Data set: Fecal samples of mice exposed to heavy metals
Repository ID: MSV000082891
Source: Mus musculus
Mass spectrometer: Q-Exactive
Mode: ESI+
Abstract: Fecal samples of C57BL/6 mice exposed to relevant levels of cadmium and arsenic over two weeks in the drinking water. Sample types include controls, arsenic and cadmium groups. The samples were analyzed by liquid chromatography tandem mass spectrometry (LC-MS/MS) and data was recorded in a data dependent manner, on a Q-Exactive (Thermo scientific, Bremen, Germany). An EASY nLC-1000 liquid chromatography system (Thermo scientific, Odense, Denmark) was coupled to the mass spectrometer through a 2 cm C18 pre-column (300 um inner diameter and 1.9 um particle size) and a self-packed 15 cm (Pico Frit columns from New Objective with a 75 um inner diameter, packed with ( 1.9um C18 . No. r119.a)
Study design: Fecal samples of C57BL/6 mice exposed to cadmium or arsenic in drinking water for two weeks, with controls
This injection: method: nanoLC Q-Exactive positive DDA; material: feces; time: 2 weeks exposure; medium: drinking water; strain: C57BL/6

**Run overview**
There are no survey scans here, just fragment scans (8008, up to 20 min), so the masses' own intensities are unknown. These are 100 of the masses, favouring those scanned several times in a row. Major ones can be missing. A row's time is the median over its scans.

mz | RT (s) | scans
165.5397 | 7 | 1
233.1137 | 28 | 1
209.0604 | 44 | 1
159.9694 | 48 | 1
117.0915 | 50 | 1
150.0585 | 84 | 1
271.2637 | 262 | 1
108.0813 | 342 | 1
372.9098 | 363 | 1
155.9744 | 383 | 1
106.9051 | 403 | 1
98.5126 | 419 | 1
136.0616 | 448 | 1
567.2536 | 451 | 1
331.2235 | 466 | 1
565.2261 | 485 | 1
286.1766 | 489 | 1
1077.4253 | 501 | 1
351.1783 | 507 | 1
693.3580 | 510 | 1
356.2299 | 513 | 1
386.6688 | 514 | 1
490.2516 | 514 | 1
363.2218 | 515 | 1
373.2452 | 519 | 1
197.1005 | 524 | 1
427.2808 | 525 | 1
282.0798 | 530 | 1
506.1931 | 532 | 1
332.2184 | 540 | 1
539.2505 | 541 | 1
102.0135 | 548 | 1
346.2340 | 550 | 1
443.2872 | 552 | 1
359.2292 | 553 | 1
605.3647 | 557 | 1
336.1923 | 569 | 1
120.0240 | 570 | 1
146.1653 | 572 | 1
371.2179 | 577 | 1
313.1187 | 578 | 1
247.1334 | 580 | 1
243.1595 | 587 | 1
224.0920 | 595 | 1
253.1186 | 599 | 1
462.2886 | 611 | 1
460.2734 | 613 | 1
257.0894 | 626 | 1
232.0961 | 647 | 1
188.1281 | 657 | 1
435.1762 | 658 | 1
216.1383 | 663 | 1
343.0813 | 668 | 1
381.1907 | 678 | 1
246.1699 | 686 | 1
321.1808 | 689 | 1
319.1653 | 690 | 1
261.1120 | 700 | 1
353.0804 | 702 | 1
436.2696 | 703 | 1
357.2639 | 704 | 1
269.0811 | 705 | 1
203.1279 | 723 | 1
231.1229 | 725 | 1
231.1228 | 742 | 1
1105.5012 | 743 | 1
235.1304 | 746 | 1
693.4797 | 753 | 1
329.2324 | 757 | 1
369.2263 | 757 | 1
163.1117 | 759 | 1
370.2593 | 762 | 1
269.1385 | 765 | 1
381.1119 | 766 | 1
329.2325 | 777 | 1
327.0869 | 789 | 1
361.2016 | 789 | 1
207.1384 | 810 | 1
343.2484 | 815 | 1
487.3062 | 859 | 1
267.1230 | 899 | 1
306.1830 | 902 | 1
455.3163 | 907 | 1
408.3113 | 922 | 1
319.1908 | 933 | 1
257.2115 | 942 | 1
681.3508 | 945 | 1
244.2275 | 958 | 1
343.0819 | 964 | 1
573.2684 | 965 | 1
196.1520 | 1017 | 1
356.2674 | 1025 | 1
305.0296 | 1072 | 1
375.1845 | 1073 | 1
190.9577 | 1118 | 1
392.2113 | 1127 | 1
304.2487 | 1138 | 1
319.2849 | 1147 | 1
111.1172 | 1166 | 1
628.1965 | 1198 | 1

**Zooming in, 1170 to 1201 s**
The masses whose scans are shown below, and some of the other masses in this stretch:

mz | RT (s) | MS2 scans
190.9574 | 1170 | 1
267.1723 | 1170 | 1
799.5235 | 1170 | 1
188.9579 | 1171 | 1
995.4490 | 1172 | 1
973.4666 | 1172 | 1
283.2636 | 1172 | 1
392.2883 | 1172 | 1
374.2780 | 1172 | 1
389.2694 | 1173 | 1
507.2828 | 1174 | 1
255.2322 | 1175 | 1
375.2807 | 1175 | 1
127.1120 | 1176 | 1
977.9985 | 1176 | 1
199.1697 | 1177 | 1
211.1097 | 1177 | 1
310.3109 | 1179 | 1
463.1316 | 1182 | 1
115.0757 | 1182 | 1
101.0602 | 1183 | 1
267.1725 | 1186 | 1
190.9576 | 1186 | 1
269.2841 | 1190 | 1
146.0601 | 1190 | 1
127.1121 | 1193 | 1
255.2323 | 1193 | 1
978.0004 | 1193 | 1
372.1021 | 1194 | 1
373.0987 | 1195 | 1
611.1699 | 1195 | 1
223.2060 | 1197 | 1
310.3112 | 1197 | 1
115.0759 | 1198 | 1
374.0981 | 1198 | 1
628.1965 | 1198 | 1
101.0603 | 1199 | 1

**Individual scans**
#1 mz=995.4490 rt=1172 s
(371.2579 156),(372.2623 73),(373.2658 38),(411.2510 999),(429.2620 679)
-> Tentative composition C48H76NaO16S2+. This ion alone may not settle the call.

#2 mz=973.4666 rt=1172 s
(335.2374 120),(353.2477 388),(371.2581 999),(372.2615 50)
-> Tentative composition C48H77O16S2+. Class: Steroids and steroid derivatives. This ion alone may not settle the call.

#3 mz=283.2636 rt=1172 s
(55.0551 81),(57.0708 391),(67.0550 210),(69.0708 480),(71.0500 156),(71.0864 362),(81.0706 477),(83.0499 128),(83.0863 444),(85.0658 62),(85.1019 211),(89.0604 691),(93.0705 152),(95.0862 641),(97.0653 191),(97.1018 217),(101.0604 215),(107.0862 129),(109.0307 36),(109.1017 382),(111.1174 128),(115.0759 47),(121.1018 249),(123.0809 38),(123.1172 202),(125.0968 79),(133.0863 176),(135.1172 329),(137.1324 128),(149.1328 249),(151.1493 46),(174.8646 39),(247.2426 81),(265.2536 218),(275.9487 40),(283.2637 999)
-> Ion C18H35O2+, likely [M+H]+ of C18H34O2; structure open.

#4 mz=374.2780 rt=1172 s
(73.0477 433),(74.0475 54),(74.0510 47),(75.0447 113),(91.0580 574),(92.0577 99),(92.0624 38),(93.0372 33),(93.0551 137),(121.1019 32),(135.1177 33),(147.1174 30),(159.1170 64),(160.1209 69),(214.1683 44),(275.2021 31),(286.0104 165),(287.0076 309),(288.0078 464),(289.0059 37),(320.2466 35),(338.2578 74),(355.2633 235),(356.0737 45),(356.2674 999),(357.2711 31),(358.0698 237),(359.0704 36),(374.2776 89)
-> Tentative composition C24H37O3+. What was isolated is the M+1 isotope of that ion.

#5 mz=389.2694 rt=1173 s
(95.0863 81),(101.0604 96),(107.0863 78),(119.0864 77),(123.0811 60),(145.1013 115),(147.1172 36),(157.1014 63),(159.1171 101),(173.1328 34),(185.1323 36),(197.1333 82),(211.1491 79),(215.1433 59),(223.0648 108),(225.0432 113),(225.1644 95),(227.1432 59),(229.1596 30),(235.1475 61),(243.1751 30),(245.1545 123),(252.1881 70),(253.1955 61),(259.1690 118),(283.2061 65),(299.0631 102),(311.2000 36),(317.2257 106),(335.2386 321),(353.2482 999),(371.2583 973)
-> Composition C24H37O4+; not identified further. Class: Steroids and steroid derivatives.

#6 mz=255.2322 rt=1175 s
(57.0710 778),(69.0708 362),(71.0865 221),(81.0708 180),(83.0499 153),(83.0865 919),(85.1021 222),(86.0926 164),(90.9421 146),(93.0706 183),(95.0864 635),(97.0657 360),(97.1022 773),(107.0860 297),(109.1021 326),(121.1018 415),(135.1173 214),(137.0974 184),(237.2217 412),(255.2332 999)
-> Composition C16H31O2+; not identified further.

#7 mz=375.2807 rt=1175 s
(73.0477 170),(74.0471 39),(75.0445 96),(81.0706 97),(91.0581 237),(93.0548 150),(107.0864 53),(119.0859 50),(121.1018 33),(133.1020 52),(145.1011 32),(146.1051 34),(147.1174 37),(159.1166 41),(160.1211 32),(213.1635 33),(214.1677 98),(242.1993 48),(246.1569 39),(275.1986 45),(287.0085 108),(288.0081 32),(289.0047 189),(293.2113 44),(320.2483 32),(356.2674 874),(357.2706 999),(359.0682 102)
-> Mass differences fit H2O to 357.2706. Low-mass fragments fit 133.1020 C10H13+, 107.0864 C8H11+, 93.0548 C3H9O3+, 81.0706 C6H9+, 75.0445 C3H7O2+.

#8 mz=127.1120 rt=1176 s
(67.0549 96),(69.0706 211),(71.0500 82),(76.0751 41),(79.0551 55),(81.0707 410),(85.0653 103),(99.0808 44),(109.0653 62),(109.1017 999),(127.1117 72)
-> Ion C8H15O+, likely [M+H]+ of C8H14O; structure open.

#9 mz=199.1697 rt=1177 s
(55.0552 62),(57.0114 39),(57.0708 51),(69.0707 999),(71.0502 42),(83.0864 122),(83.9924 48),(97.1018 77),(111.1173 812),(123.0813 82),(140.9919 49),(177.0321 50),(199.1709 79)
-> Composition C12H23O2+; not identified further.

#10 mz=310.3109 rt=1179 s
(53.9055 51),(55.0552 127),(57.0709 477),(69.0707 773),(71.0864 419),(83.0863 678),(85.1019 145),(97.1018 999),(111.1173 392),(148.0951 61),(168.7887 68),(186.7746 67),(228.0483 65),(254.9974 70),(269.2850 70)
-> Composition C20H40NO+; not identified further.

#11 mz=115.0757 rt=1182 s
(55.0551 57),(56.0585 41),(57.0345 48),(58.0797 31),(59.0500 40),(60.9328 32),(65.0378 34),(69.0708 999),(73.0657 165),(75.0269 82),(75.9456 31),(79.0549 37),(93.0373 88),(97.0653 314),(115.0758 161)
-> Ion C6H11O2+, likely [M+H]+ of C6H10O2; structure open. Class: Lactones.

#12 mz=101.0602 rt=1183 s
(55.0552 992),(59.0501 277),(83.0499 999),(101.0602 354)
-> Ion C5H9O2+, likely [M+H]+ of C5H8O2; structure open. Class: Lactones.
Ranked candidates for C5H8O2 [M+H]+:
  Gamma-Valerolactone, CC1CCC(=O)O1, p=0.27
  4-ethyloxetan-2-one, CCC1CC(=O)O1, p=0.04
  5-valerolactone, O=C1CCCCO1, p=0.04
  pent-2-enoic acid, CCC=CC(=O)O, p=0.04
  none of these, p=0.61

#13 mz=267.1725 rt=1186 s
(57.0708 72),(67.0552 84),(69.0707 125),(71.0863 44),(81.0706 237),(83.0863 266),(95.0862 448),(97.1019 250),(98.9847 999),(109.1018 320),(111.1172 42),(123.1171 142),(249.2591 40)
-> Ion C12H28O4P+, likely [M+H]+ of C12H27O4P; structure open. Class: Organic phosphoric acids and derivatives.
Ranked candidates for C12H27O4P [M+H]+:
  Dodecyl dihydrogen phosphate, CCCCCCCCCCCCOP(=O)(O)O, p=0.20
  none of these, p=0.80

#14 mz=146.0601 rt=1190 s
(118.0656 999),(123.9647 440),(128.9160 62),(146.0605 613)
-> Composition C9H8NO+; not identified further.

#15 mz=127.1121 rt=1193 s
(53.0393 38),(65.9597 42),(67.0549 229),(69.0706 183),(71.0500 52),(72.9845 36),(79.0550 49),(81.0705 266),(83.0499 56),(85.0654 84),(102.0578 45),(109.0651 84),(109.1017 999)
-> Ion C8H15O+, likely [M+H]+ of C8H14O; structure open.

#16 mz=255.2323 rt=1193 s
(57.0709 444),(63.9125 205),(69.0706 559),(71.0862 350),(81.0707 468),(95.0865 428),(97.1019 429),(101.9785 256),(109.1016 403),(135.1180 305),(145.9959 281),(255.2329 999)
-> Composition C16H31O2+; not identified further.

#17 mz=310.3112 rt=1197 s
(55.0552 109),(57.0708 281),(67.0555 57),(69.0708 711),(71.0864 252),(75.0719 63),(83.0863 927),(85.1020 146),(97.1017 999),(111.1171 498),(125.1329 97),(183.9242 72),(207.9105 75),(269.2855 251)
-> Composition C20H40NO+; not identified further.

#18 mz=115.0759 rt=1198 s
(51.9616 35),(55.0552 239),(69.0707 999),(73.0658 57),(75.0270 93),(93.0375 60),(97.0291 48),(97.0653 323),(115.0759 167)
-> Ion C6H11O2+, likely [M+H]+ of C6H10O2; structure open.
Ranked candidates for C6H10O2 [M+H]+:
  hex-4-enoic acid, CC=CCCC(=O)O, p=0.07
  4-methyl-4-pentenoic acid, C=C(C)CCC(=O)O, p=0.05
  Hexane-2,5-dione, CC(=O)CCC(C)=O, p=0.05
  none of these, p=0.83

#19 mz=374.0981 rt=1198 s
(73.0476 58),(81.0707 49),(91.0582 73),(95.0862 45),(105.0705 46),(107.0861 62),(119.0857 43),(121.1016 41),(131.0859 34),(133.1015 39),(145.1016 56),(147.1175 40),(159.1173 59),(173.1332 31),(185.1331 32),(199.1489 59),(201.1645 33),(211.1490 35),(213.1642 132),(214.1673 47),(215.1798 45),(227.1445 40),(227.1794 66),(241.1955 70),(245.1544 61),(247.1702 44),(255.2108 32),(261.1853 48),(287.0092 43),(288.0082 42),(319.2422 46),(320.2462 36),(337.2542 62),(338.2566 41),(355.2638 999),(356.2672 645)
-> Low-mass fragments fit 159.1173 C12H15+, 145.1016 C11H13+, 107.0861 C8H11+.

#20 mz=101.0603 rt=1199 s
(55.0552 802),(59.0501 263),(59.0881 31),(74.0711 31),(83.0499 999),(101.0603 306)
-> Ion C5H9O2+, likely [M+H]+ of C5H8O2; structure open. Class: Lactones.
Ranked candidates for C5H8O2 [M+H]+:
  Gamma-Valerolactone, CC1CCC(=O)O1, p=0.27
  4-ethyloxetan-2-one, CCC1CC(=O)O1, p=0.04
  5-valerolactone, O=C1CCCCO1, p=0.04
  pent-2-enoic acid, CCC=CC(=O)O, p=0.04
  none of these, p=0.61

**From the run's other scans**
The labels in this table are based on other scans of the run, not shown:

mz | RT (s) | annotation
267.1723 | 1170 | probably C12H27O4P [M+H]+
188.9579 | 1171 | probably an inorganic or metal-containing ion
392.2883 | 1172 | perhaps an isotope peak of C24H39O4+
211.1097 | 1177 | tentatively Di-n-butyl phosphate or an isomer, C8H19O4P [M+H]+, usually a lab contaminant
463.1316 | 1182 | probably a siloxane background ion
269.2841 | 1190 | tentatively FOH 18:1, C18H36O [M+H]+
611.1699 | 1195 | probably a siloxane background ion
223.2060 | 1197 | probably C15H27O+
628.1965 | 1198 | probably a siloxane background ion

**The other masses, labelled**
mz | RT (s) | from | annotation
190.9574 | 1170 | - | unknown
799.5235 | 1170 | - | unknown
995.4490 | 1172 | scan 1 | tentatively C48H76NaO16S2+
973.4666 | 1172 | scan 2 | tentatively C48H77O16S2+
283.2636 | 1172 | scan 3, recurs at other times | probably C18H34O2 [M+H]+ (perhaps background, or a peak's tail)
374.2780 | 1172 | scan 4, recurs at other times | perhaps an isotope peak of C24H37O3+ (perhaps background, or a peak's tail)
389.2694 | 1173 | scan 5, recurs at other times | C24H37O4+ (perhaps background, or a peak's tail)
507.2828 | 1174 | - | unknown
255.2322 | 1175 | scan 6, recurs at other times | C16H31O2+ (perhaps background, or a peak's tail)
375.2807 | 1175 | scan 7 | unknown
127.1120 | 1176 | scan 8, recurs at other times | probably C8H14O [M+H]+ (perhaps background, or a peak's tail)
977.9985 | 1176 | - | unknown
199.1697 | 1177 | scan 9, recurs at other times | C12H23O2+ (perhaps background, or a peak's tail)
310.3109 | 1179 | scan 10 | C20H40NO+
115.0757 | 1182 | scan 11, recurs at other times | probably C6H10O2 [M+H]+ (perhaps background, or a peak's tail)
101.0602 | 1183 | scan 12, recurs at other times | probably C5H8O2 [M+H]+ (perhaps background, or a peak's tail)
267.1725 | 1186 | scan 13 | probably C12H27O4P [M+H]+
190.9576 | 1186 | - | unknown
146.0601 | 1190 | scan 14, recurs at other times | C9H8NO+ (perhaps background, or a peak's tail)
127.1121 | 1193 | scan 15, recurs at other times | probably C8H14O [M+H]+ (perhaps background, or a peak's tail)
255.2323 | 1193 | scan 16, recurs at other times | C16H31O2+ (perhaps background, or a peak's tail)
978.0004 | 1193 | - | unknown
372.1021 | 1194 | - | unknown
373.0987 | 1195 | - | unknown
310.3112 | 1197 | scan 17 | C20H40NO+
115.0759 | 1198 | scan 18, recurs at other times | probably C6H10O2 [M+H]+ (perhaps background, or a peak's tail)
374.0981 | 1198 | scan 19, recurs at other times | unknown (perhaps background, or a peak's tail)
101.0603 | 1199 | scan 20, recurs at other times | probably C5H8O2 [M+H]+ (perhaps background, or a peak's tail)